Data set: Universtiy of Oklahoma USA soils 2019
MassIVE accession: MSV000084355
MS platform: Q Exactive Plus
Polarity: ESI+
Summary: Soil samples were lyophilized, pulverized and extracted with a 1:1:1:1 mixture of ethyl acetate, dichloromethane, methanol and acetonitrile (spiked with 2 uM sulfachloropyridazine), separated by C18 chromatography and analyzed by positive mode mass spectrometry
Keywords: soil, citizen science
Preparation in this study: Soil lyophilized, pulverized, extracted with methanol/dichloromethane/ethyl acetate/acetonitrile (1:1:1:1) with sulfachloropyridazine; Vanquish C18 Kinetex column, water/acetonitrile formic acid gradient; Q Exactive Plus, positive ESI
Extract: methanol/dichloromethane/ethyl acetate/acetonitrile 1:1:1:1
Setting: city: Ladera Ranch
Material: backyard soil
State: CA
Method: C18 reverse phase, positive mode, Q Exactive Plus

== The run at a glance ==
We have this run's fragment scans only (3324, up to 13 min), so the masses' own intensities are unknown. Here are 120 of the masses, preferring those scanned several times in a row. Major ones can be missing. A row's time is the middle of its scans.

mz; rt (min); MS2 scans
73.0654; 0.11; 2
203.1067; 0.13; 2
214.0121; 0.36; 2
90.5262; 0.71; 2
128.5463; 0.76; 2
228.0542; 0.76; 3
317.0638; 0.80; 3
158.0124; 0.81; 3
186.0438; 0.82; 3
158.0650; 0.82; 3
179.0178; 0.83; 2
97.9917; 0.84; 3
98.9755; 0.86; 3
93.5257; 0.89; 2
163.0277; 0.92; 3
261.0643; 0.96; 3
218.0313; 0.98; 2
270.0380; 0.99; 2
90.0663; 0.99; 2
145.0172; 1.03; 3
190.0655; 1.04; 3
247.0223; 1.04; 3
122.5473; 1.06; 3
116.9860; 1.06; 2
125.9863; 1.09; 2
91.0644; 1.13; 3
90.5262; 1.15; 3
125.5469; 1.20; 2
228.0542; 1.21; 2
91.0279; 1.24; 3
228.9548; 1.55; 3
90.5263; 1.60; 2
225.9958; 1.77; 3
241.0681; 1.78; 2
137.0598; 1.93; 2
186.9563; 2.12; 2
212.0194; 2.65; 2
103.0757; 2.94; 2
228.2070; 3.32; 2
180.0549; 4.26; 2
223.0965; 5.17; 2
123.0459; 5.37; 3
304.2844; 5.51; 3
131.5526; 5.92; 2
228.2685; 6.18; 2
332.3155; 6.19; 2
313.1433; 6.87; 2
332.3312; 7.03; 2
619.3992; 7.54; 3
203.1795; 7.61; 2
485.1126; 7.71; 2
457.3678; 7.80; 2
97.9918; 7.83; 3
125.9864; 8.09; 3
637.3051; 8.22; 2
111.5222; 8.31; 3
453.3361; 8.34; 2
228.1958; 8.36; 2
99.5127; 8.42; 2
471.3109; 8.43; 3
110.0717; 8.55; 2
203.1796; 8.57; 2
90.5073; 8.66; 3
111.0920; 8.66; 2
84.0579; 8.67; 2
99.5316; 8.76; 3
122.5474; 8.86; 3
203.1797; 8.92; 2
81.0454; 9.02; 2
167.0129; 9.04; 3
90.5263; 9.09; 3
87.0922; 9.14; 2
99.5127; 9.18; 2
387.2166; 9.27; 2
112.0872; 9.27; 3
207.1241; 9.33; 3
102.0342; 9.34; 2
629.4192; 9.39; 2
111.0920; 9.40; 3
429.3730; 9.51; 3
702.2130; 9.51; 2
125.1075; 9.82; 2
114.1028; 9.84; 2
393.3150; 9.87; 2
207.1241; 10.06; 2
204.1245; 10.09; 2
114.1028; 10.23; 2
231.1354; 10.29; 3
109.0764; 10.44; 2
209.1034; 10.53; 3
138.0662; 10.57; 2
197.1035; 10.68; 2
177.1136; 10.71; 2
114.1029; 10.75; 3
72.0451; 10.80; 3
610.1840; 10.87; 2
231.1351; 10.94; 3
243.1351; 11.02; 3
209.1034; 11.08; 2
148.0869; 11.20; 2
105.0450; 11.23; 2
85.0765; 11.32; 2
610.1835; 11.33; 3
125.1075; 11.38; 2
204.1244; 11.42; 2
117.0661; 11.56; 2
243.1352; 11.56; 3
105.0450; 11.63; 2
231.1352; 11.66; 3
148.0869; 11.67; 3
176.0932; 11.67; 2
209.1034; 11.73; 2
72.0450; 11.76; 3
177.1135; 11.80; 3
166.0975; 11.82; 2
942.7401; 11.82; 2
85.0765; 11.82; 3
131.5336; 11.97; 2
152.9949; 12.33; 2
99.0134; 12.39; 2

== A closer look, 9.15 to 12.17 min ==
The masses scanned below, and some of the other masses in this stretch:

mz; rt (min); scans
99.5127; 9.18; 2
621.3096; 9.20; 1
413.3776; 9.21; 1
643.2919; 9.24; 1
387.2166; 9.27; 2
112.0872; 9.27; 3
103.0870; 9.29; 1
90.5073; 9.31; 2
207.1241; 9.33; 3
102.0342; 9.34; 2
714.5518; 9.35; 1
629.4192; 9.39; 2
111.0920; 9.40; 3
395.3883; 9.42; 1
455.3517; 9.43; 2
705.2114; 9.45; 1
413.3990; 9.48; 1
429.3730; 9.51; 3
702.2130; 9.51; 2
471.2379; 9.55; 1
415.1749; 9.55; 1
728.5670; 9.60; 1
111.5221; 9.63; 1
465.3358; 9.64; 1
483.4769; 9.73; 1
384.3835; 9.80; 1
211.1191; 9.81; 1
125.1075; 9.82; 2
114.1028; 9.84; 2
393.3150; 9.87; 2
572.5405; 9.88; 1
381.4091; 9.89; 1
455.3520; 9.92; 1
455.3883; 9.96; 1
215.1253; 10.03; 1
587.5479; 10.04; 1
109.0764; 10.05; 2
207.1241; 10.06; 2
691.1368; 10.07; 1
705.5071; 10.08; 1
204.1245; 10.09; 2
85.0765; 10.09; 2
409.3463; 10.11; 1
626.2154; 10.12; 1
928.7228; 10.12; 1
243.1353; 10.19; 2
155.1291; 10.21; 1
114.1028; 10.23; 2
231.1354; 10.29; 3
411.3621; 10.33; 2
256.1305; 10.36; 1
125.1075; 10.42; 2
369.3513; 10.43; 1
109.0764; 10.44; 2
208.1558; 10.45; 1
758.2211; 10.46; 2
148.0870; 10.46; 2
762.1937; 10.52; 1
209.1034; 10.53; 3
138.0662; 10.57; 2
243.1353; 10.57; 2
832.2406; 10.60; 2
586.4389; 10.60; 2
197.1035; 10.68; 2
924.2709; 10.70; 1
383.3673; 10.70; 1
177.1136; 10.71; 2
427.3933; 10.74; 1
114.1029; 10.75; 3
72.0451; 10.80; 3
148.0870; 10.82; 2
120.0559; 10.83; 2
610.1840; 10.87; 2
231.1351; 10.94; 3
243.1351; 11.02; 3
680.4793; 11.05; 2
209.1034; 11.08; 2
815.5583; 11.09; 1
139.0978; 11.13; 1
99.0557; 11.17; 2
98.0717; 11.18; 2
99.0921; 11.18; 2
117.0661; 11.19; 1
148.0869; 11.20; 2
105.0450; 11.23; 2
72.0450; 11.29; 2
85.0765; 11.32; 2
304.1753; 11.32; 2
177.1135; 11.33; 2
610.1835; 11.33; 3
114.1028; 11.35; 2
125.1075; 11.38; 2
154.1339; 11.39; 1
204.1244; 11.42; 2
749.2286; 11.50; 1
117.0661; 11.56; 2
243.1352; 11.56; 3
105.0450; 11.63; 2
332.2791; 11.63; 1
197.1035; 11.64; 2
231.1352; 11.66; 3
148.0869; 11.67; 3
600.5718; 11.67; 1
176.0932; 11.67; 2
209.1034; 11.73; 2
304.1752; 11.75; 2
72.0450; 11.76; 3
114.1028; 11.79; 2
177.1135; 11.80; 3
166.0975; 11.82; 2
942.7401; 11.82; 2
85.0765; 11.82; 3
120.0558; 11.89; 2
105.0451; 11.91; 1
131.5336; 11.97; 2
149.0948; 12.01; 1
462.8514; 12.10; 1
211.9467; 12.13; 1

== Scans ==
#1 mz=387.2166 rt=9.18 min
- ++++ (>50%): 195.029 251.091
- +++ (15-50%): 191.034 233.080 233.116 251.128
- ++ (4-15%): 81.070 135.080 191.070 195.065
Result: C23H31O5+; most likely C23H30O5 as [M+H]+. No structure assigned. Likely class: Benzopyrans.
Possible structures for C23H30O5 [M+H]+ (probability): CC(C)CC(=O)c1c(O)c(C=O)c(O)c2c1OC1(C)C(C2)CC2(C(C)C)CC21 6%; euglobal IIC, CC(C)CC(=O)c1c(O)c(C=O)c2c(c1O)CC1CC(C(C)C)C=CC1(C)O2 5%; euglobal T1, CC(C)CC(=O)c1c(O)c(C=O)c(O)c2c1OC1(C)C=CC(C(C)C)CC1C2 4%; Euglobal Ib, CC(C)CC1CC2(CCC3(C(C)C)CC23)Oc2c(C=O)c(O)c(C=O)c(O)c21 4%; Euglobal G3, CC(C)CC(=O)c1c(O)c(C=O)c2c(c1O)CCC1(CCC3CC1C3(C)C)O2 3%; not listed 78%
Fragment ions: 251.128 C14H19O4+; 251.091 C13H15O5+; 233.080 C13H13O4+; 195.065 C10H11O4+; 195.029 C9H7O5+; 191.070 C11H11O3+; 191.034 C10H7O4+; 135.080 C9H11O+; 81.070 C6H9+

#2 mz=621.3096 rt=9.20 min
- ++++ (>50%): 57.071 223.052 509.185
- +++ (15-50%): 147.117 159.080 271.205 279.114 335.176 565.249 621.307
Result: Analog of Bis (2,4-di-tert-butylphenyl) pentaerythritol diphosphite (CC(C)(C)c1ccc(OP2OCC3(CO2)COP(Oc2ccc(C(C)(C)C)cc2C(C)(C)C)OC3)c(C(C)(C)C)c1); mass difference +15.9949, +O. Likely C33H50O7P2, observed as [M+H]+. Likely change: an extra oxygen (hydroxylated or oxidized form). The link is tentative.
Fragment ions: 621.307 precursor; 509.185 C25H35O7P2+; 279.114 C15H20O3P+; 271.205 C19H27O+; 223.052 C11H12O3P+; 159.080 C11H11O+; 147.117 C11H15+; 57.071 C4H9+

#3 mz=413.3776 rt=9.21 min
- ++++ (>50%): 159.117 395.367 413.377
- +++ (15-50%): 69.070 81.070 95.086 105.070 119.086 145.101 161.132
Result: The ion is C29H49O+.
Fragment ions: 413.377 precursor; 395.367 C29H47+ (loss of H2O); 161.132 C12H17+; 159.117 C12H15+; 145.101 C11H13+; 119.086 C9H11+; 105.070 C8H9+; 95.086 C7H11+; 81.070 C6H9+; 69.070 C5H9+

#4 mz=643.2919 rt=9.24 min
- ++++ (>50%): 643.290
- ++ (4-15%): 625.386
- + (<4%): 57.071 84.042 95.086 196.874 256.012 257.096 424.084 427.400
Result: Appears at about the same time as scan 2, and the two masses fit one molecule, C33H50O7P2, as [M+H]+ there and [M+Na]+ here. That would make the ion C33H50NaO7P2+.

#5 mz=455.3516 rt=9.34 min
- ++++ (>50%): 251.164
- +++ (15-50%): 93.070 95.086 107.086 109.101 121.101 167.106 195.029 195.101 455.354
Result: The ion is C30H47O3+.
Possible structures for C30H46O3 [M+H]+ (probability): CC1=CCCC2(CC(CC(C)C)C3=C(O2)C(C)(C)C(=O)C(C)(C)C3=O)C2CC(C)(C)C2CC1 20%; C=C1CCCC2(C)OC3=C(C(=O)C(C)(C)C(=O)C3(C)C)C(CC(C)C)C2CC2C1CC2(C)C 16%; CC(C)CC1C2=C(OC3(C)C=C4C(C(C)C)CCC(C)C4CC13)C(C)(C)C(=O)C(C)(C)C2=O 12%; C=C1CCC2C(CC(C)C)C3=C(OC2(C)CCC2C1CC2(C)C)C(C)(C)C(=O)C(C)(C)C3=O 7%; not listed 45%
Fragment ions: 455.354 precursor; 251.164 C15H23O3+; 195.101 C11H15O3+; 167.106 C10H15O2+; 121.101 C9H13+; 109.101 C8H13+; 107.086 C8H11+; 95.086 C7H11+; 93.070 C7H9+

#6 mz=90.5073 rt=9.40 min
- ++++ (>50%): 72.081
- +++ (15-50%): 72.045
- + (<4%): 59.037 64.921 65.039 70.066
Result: No annotation.

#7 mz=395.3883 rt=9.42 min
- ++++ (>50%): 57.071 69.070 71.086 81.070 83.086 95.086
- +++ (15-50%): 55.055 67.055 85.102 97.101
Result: The ion is C26H51O2+.
Fragment ions: 97.101 C7H13+; 95.086 C7H11+; 85.102 C6H13+; 83.086 C6H11+; 81.070 C6H9+; 71.086 C5H11+; 69.070 C5H9+; 67.055 C5H7+; 57.071 C4H9+; 55.055 C4H7+

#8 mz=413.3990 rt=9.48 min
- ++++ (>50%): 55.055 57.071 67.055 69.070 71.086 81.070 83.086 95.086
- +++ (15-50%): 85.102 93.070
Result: C26H53O3+; most likely C26H52O3 as [M+H]+. No structure assigned.
Possible structures for C26H52O3 [M+H]+ (probability): 6-hydroxyhexacosanoic acid, CCCCCCCCCCCCCCCCCCCCC(O)CCCCC(=O)O 7%; 7-hydroxyhexacosanoic acid, CCCCCCCCCCCCCCCCCCCC(O)CCCCCC(=O)O 5%; not listed 88%
Fragment ions: 95.086 C7H11+; 93.070 C7H9+; 85.102 C6H13+; 83.086 C6H11+; 81.070 C6H9+; 71.086 C5H11+; 69.070 C5H9+; 67.055 C5H7+; 57.071 C4H9+; 55.055 C4H7+

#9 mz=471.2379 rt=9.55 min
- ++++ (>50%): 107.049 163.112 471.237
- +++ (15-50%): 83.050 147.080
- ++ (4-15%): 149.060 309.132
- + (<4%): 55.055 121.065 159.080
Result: The ion is C27H35O7+.
Fragment ions: 471.237 precursor; 163.112 C11H15O+; 149.060 C9H9O2+; 147.080 C10H11O+; 107.049 C7H7O+; 83.050 C5H7O+

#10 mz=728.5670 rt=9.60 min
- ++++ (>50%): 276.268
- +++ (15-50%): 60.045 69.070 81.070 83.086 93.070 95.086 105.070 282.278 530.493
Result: C41H78NO9+; most likely C41H77NO9 as [M+H]+. No structure assigned.
Fragment ions: 530.493 C35H64NO2+; 276.268 C19H34N+; 105.070 C8H9+; 95.086 C7H11+; 93.070 C7H9+; 83.086 C6H11+; 81.070 C6H9+; 69.070 C5H9+; 60.045 C2H6NO+

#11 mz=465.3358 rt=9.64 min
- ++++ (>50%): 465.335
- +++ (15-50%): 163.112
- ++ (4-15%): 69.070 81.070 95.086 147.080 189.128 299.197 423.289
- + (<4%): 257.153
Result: The ion is C31H45O3+.
Fragment ions: 465.335 precursor; 423.289 C28H39O3+ (loss of C3H6); 257.153 C17H21O2+; 189.128 C13H17O+; 163.112 C11H15O+; 147.080 C10H11O+; 95.086 C7H11+; 81.070 C6H9+; 69.070 C5H9+

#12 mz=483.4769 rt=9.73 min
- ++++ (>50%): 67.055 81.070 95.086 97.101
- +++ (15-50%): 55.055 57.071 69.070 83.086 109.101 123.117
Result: Tentative composition C31H63O3+. Likely class: Fatty Acyls.
Fragment ions: 123.117 C9H15+; 109.101 C8H13+; 97.101 C7H13+; 95.086 C7H11+; 83.086 C6H11+; 81.070 C6H9+; 69.070 C5H9+; 67.055 C5H7+; 57.071 C4H9+; 55.055 C4H7+

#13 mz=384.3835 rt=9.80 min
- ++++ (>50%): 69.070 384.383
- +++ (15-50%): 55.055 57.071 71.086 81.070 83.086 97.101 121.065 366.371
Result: The ion is C24H50NO2+.
Fragment ions: 384.383 precursor; 97.101 C7H13+; 83.086 C6H11+; 81.070 C6H9+; 71.086 C5H11+; 69.070 C5H9+; 57.071 C4H9+; 55.055 C4H7+

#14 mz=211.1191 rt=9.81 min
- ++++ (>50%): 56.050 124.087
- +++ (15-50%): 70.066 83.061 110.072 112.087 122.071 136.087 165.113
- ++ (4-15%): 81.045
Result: C9H15N4O2+; most likely C9H14N4O2 as [M+H]+. No structure assigned.
Fragment ions: 165.113 C8H13N4+ (loss of CH2O2); 136.087 C7H10N3+ (loss of C2H5NO2); 124.087 C6H10N3+ (loss of C3H5NO2); 122.071 C6H8N3+ (loss of C3H7NO2); 112.087 C5H10N3+ (loss of C4H5NO2); 110.072 C5H8N3+; 83.061 C4H7N2+; 81.045 C4H5N2+; 70.066 C4H8N+; 56.050 C3H6N+

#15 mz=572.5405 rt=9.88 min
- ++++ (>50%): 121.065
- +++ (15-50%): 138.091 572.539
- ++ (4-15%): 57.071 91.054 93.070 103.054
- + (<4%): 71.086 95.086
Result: Level 2: N-[2-(4-hydroxyphenyl)ethyl]triacontanamide | C38H69NO2 | [M+H]+ | c1cc(O)ccc1CCNC(=O)CCCCCCCCCCCCCCCCCCCCCCCCCCCCC The spectrum does not place double bonds or branches.
Fragment ions: 572.539 precursor; 138.091 C8H12NO+; 121.065 C8H9O+; 103.054 C8H7+; 95.086 C7H11+; 93.070 C7H9+; 91.054 C7H7+; 71.086 C5H11+; 57.071 C4H9+

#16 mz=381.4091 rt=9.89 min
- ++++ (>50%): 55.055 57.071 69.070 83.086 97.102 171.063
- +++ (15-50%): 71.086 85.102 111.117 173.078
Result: The ion is C26H53O+.
Fragment ions: 111.117 C8H15+; 97.102 C7H13+; 85.102 C6H13+; 83.086 C6H11+; 71.086 C5H11+; 69.070 C5H9+; 57.071 C4H9+; 55.055 C4H7+

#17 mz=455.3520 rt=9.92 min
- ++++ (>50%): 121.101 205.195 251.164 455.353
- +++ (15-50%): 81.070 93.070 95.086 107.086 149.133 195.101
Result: The ion is C30H47O3+.
Possible structures for C30H46O3 [M+H]+ (probability): CC1=CCCC2(CC(CC(C)C)C3=C(O2)C(C)(C)C(=O)C(C)(C)C3=O)C2CC(C)(C)C2CC1 20%; C=C1CCCC2(C)OC3=C(C(=O)C(C)(C)C(=O)C3(C)C)C(CC(C)C)C2CC2C1CC2(C)C 16%; CC(C)CC1C2=C(OC3(C)C=C4C(C(C)C)CCC(C)C4CC13)C(C)(C)C(=O)C(C)(C)C2=O 12%; C=C1CCC2C(CC(C)C)C3=C(OC2(C)CCC2C1CC2(C)C)C(C)(C)C(=O)C(C)(C)C3=O 7%; not listed 45%
Fragment ions: 455.353 precursor; 251.164 C15H23O3+; 205.195 C15H25+; 195.101 C11H15O3+; 149.133 C11H17+; 121.101 C9H13+; 107.086 C8H11+; 95.086 C7H11+; 93.070 C7H9+; 81.070 C6H9+

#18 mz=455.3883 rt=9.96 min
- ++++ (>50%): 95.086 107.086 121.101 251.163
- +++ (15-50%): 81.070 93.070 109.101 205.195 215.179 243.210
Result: The ion is C31H51O2+.
Fragment ions: 243.210 C18H27+; 215.179 C16H23+; 205.195 C15H25+; 121.101 C9H13+; 109.101 C8H13+; 107.086 C8H11+; 95.086 C7H11+; 93.070 C7H9+; 81.070 C6H9+

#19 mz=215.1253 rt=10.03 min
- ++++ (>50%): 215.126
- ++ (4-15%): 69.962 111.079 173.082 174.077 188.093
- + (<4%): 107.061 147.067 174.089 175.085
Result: By mass alone: 107.061 C6H7N2+.

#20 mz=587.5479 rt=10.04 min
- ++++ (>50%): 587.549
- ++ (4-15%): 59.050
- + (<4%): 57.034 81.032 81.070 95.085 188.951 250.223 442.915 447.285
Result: Tentatively N-[2-(hexadecanoylamino)ethyl]octadecanamide, CCCCCCCCCCCCCCCCCC(=O)NCCNC(=O)CCCCCCCCCCCCCCC or a related isomer (C36H72N2O2, [M+Na]+). Another ion of the same compound would help confirm this.
Fragment ions: 587.549 precursor; 95.085 C7H11+; 81.070 C6H9+; 81.032 C3H6NaO+; 59.050 C3H7O+; 57.034 C3H5O+

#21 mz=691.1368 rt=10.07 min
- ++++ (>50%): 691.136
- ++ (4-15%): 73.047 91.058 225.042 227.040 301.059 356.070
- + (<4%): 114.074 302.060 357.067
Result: Not annotated.

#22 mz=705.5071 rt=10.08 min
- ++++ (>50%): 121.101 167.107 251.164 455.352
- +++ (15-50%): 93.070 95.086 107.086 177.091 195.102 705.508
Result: Tentative composition C45H69O6+.
Possible structures for C45H68O6 [M+H]+ (probability): CC(C)CC1CC2(CCC3C(CC(C)C)C4=C(OC3(C)CCC3C2CC3(C)C)C(C)(C)C(=O)C(C)(C)C4=O)OC2=C1C(=O)C(C)(C)C(=O)C2(C)C 11%; not listed 89%
Fragment ions: 705.508 precursor; 455.352 C30H47O3+; 251.164 C15H23O3+; 195.102 C11H15O3+; 177.091 C11H13O2+; 167.107 C10H15O2+; 121.101 C9H13+; 107.086 C8H11+; 95.086 C7H11+; 93.070 C7H9+

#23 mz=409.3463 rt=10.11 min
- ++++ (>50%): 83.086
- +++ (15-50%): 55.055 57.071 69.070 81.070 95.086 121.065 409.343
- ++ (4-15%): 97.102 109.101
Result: The ion is C29H45O+.
Fragment ions: 409.343 precursor; 121.065 C8H9O+; 109.101 C8H13+; 97.102 C7H13+; 95.086 C7H11+; 83.086 C6H11+; 81.070 C6H9+; 69.070 C5H9+; 57.071 C4H9+; 55.055 C4H7+

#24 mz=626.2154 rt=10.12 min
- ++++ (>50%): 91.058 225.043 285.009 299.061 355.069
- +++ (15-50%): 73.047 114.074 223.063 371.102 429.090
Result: Likely siloxane background ion.

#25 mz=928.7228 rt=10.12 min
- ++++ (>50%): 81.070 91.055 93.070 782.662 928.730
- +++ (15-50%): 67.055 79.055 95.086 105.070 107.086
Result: By mass alone: 107.086 C8H11+, 105.070 C8H9+, 95.086 C7H11+, 93.070 C7H9+, 91.055 C7H7+, 81.070 C6H9+, 79.055 C6H7+, 67.055 C5H7+. Often a marker: 91.055 (benzyl or tropylium); isomers are possible.

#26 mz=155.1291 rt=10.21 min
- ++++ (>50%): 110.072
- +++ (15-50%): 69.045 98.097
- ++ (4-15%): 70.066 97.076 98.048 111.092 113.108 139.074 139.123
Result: The ion is C7H15N4+.
Fragment ions: 113.108 C6H13N2+ (loss of CH2N2); 111.092 C6H11N2+ (loss of CH4N2); 110.072 C5H8N3+ (loss of C2H7N); 98.097 C6H12N+ (loss of CH3N3); 97.076 C5H9N2+ (loss of C2H6N2); 70.066 C4H8N+ (loss of C3H7N3); 69.045 C3H5N2+ (loss of C4H10N2)

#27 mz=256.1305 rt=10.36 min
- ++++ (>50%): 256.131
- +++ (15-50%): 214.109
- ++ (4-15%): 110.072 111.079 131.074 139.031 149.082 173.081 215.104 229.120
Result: Neutral losses: HCN to 229.120, C6H10O4 to 110.072. By mass alone: 110.072 C5H8N3+. Often a marker: 110.072 (histidine immonium); isomers are possible.

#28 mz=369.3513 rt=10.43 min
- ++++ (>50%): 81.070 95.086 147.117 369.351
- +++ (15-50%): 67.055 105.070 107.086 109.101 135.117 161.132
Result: The ion is C27H45+. Likely class: Steroids and steroid derivatives.
Fragment ions: 369.351 precursor; 161.132 C12H17+; 147.117 C11H15+; 135.117 C10H15+; 109.101 C8H13+; 107.086 C8H11+; 105.070 C8H9+; 95.086 C7H11+; 81.070 C6H9+; 67.055 C5H7+

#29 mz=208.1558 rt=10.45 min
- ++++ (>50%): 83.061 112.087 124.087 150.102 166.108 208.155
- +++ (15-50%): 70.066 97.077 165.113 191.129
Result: The ion is C10H18N5+.
Fragment ions: 208.155 precursor; 191.129 C10H15N4+ (loss of NH3); 166.108 C7H12N5+ (loss of C3H6); 165.113 C8H13N4+ (loss of C2H5N); 150.102 C8H12N3+ (loss of C2H6N2); 124.087 C6H10N3+ (loss of C4H8N2); 112.087 C5H10N3+ (loss of C5H8N2); 97.077 C5H9N2+; 83.061 C4H7N2+; 70.066 C4H8N+

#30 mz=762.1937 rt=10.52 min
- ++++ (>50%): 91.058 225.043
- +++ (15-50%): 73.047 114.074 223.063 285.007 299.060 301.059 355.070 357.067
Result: No annotation.

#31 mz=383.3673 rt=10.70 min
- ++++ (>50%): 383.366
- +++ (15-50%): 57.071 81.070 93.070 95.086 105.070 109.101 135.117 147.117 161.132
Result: The ion is C28H47+.
Possible structures (probability): Campesterol, CC(C)C(C)CCC(C)C1CCC2C3CC=C4CC(O)CCC4(C)C3CCC12C as [M+H-H2O]+ 26%; 6alpha-hydroxycampestanol, CC(C)C(C)CCC(C)C1CCC2C3CC(O)C4CC(O)CCC4(C)C3CCC12C as [M+H-2H2O]+ 4%; not listed 70%
Fragment ions: 383.366 precursor; 161.132 C12H17+; 147.117 C11H15+; 135.117 C10H15+; 109.101 C8H13+; 105.070 C8H9+; 95.086 C7H11+; 93.070 C7H9+; 81.070 C6H9+; 57.071 C4H9+

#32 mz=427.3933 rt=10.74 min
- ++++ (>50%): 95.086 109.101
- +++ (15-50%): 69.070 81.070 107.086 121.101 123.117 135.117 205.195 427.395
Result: C30H51O+; most likely C30H50O as [M+H]+. No structure assigned.
Possible structures for C30H50O [M+H]+ (probability): Friedelin, CC1C(=O)CCC2C1(C)CCC1C2(C)CCC2(C)C3CC(C)(C)CCC3(C)CCC12C 33%; Germanicol, CC1(C)C=C2C3CCC4C5(C)CCC(O)C(C)(C)C5CCC4(C)C3(C)CCC2(C)CC1 8%; CC1C(=O)CCC2C1(C)CCC1(C)C3(C)CCC4(C)CCC(C)(C)CC4C3CCC21C 5%; CC1CC(C)(C)CC2C1CCC1(C)C3CCC4(C)C(C)C(=O)CCC4C3(C)CCC21C 3%; not listed 51%
Fragment ions: 427.395 precursor; 205.195 C15H25+; 135.117 C10H15+; 123.117 C9H15+; 121.101 C9H13+; 109.101 C8H13+; 107.086 C8H11+; 95.086 C7H11+; 81.070 C6H9+; 69.070 C5H9+

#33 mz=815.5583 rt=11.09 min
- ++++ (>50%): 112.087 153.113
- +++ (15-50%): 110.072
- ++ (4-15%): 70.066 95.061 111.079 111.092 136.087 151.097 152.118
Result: By mass alone: 153.113 C7H13N4+, 152.118 C8H14N3+, 136.087 C7H10N3+, 112.087 C5H10N3+, 111.092 C6H11N2+, 110.072 C5H8N3+, 95.061 C5H7N2+, 70.066 C4H8N+. Often a marker: 110.072 (histidine immonium); isomers are possible.

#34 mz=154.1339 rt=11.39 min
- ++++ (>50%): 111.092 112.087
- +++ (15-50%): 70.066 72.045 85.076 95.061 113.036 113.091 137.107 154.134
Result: C8H16N3+; most likely C8H15N3 as [M+H]+. No structure assigned.
Fragment ions: 154.134 precursor; 137.107 C8H13N2+ (loss of NH3); 112.087 C5H10N3+ (loss of C3H6); 111.092 C6H11N2+ (loss of C2H5N); 95.061 C5H7N2+ (loss of C3H9N); 85.076 C4H9N2+ (loss of C4H7N); 70.066 C4H8N+ (loss of C4H8N2)

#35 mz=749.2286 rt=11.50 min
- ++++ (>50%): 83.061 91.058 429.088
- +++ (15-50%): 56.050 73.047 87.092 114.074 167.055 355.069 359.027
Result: Likely siloxane background ion.

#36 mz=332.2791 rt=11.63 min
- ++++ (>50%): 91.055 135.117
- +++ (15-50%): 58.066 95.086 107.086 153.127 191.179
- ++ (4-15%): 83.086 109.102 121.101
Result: Candidate ion formulas, none certain: C18H38NO4+, score 0.55. Under C18H38NO4+: peaks explained: 153.127 C10H17O+, 135.117 C10H15+, 121.101 C9H13+, 109.102 C8H13+, 107.086 C8H11+, 95.086 C7H11+, 91.055 C7H7+, 83.086 C6H11+.

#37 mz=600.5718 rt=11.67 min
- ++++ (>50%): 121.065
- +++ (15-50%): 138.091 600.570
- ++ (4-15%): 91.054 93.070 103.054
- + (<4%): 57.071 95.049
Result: The ion is C40H74NO2+.
Fragment ions: 600.570 precursor; 138.091 C8H12NO+; 121.065 C8H9O+; 103.054 C8H7+; 93.070 C7H9+; 91.054 C7H7+

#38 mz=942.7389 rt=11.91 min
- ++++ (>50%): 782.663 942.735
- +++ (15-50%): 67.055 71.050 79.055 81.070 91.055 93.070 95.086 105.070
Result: By mass alone: 105.070 C8H9+, 95.086 C7H11+, 93.070 C7H9+, 91.055 C7H7+, 81.070 C6H9+, 79.055 C6H7+, 71.050 C4H7O+, 67.055 C5H7+. Often a marker: 91.055 (benzyl or tropylium); isomers are possible.

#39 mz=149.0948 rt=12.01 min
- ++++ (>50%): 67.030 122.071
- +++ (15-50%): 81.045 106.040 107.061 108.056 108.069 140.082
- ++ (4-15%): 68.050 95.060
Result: By mass alone: 122.071 C6H8N3+, 108.056 C5H6N3+, 107.061 C6H7N2+, 106.040 C5H4N3+, 95.060 C5H7N2+, 81.045 C4H5N2+.

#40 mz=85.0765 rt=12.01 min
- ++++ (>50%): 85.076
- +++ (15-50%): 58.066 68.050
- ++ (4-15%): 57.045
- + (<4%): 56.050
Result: C4H9N2+; most likely C4H8N2 as [M+H]+. No structure assigned.
Possible structures for C4H8N2 [M+H]+ (probability): 4-aminobutanenitrile, N#CCCCN 11%; 2-methylpropane-1,3-diimine, CC(C=N)C=N 4%; not listed 85%
Fragment ions: 85.076 precursor; 68.050 C4H6N+ (loss of NH3); 58.066 C3H8N+ (loss of HCN); 57.045 C2H5N2+ (loss of C2H4); 56.050 C3H6N+ (loss of CH3N)

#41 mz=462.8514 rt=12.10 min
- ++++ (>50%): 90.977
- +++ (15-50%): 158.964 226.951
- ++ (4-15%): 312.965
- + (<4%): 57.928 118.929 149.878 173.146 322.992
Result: Probably not a sample metabolite as such: salt cluster ion, C4H8O10Cl2Na6K+.

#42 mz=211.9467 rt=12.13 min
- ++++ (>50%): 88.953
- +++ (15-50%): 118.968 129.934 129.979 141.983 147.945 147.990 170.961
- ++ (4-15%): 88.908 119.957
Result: Likely inorganic or metal-containing ion.

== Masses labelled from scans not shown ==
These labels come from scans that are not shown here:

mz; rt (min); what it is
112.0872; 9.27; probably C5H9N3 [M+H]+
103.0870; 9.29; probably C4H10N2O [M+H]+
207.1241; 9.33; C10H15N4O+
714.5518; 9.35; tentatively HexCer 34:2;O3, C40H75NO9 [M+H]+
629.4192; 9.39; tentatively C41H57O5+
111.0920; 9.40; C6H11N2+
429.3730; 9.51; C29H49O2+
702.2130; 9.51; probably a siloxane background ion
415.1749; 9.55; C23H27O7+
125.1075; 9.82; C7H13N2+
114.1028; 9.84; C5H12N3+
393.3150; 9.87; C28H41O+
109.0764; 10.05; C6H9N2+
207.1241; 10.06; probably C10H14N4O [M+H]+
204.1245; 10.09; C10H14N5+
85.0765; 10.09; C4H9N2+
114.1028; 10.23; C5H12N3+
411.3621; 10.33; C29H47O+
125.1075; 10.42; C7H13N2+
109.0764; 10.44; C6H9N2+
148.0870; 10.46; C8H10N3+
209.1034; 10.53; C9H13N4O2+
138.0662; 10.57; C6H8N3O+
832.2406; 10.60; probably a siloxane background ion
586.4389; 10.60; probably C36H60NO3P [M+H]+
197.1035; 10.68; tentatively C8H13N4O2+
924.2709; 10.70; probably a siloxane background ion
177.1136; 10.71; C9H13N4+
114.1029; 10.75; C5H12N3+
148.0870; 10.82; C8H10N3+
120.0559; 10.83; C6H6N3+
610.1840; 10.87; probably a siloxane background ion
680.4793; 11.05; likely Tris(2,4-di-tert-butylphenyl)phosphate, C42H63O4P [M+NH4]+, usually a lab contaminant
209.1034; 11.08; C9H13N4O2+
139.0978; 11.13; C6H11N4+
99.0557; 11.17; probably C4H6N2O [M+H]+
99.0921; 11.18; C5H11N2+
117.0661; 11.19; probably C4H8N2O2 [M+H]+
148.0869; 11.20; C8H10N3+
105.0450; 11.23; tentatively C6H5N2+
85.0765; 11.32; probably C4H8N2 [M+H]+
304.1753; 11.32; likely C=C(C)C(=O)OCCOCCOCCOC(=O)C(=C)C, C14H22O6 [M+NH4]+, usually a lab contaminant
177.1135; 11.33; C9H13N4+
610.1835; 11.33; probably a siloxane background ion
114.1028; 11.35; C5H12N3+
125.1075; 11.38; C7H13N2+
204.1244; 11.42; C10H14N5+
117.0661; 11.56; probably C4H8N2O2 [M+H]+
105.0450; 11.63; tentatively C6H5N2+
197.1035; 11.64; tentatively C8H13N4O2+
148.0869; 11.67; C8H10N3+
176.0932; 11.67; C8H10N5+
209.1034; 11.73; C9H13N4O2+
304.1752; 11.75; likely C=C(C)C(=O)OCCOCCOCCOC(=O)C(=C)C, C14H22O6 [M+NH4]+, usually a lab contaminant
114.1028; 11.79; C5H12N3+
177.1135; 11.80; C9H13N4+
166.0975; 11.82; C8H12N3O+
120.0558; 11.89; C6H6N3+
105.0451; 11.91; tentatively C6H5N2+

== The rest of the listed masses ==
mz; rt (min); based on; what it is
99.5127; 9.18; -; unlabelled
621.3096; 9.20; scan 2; probably C33H50O7P2 [M+H]+
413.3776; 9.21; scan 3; C29H49O+
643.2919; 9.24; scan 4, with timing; probably [M+Na]+ of the molecule that gives 621.3096 (C33H50O7P2)
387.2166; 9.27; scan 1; probably C23H30O5 [M+H]+
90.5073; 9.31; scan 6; unlabelled
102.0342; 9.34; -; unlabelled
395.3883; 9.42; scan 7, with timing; probably [M+H-H2O]+ of the molecule that gives 413.3990 (C26H52O3)
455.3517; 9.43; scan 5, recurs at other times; C30H47O3+ (perhaps background, or a peak's tail)
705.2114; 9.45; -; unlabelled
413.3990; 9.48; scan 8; probably C26H52O3 [M+H]+
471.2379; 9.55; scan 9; C27H35O7+
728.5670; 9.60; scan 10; probably C41H77NO9 [M+H]+
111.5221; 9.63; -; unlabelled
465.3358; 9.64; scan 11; C31H45O3+
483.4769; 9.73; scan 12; tentatively C31H63O3+
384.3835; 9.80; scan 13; C24H50NO2+
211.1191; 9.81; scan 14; probably C9H14N4O2 [M+H]+
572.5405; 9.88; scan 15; putatively N-[2-(4-hydroxyphenyl)ethyl]triacontanamide or an isomer, C38H69NO2 [M+H]+
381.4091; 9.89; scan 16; C26H53O+
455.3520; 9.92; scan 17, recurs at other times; C30H47O3+ (perhaps background, or a peak's tail)
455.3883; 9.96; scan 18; C31H51O2+
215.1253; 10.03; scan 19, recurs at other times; unlabelled (perhaps background, or a peak's tail)
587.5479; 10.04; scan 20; tentatively N-[2-(hexadecanoylamino)ethyl]octadecanamide or an isomer, C36H72N2O2 [M+Na]+, usually a lab contaminant
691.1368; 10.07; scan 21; unlabelled
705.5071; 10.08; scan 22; tentatively C45H69O6+
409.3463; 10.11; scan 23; C29H45O+
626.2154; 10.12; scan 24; probably a siloxane background ion
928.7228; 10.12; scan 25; unlabelled
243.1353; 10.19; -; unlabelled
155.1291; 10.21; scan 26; C7H15N4+
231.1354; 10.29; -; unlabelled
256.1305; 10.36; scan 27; unlabelled
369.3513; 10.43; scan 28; C27H45+
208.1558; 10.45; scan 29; C10H18N5+
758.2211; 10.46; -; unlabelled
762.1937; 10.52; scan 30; unlabelled
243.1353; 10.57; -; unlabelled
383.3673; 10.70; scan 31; C28H47+
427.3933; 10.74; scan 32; probably C30H50O [M+H]+
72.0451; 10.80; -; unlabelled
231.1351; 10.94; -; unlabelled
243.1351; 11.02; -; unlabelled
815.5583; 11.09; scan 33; unlabelled
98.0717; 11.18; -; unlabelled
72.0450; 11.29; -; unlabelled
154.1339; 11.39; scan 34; probably C8H15N3 [M+H]+
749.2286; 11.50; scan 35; probably a siloxane background ion
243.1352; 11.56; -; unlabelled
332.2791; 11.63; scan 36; unlabelled
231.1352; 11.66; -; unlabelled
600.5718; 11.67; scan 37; C40H74NO2+
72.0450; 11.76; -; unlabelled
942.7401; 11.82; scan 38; unlabelled
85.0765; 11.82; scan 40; probably C4H8N2 [M+H]+
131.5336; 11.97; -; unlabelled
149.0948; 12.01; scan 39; unlabelled
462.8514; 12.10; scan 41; probably a salt cluster ion
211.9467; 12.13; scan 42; probably an inorganic or metal-containing ion

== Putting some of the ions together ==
- At 9.20 min, 2 masses probably come from one molecule, C33H50O7P2: 621.3096 [M+H]+ and 643.2919 [M+Na]+.
- At 9.48 min, 2 masses probably come from one molecule, C26H52O3: 413.3990 [M+H]+ and 395.3883 [M+H-H2O]+.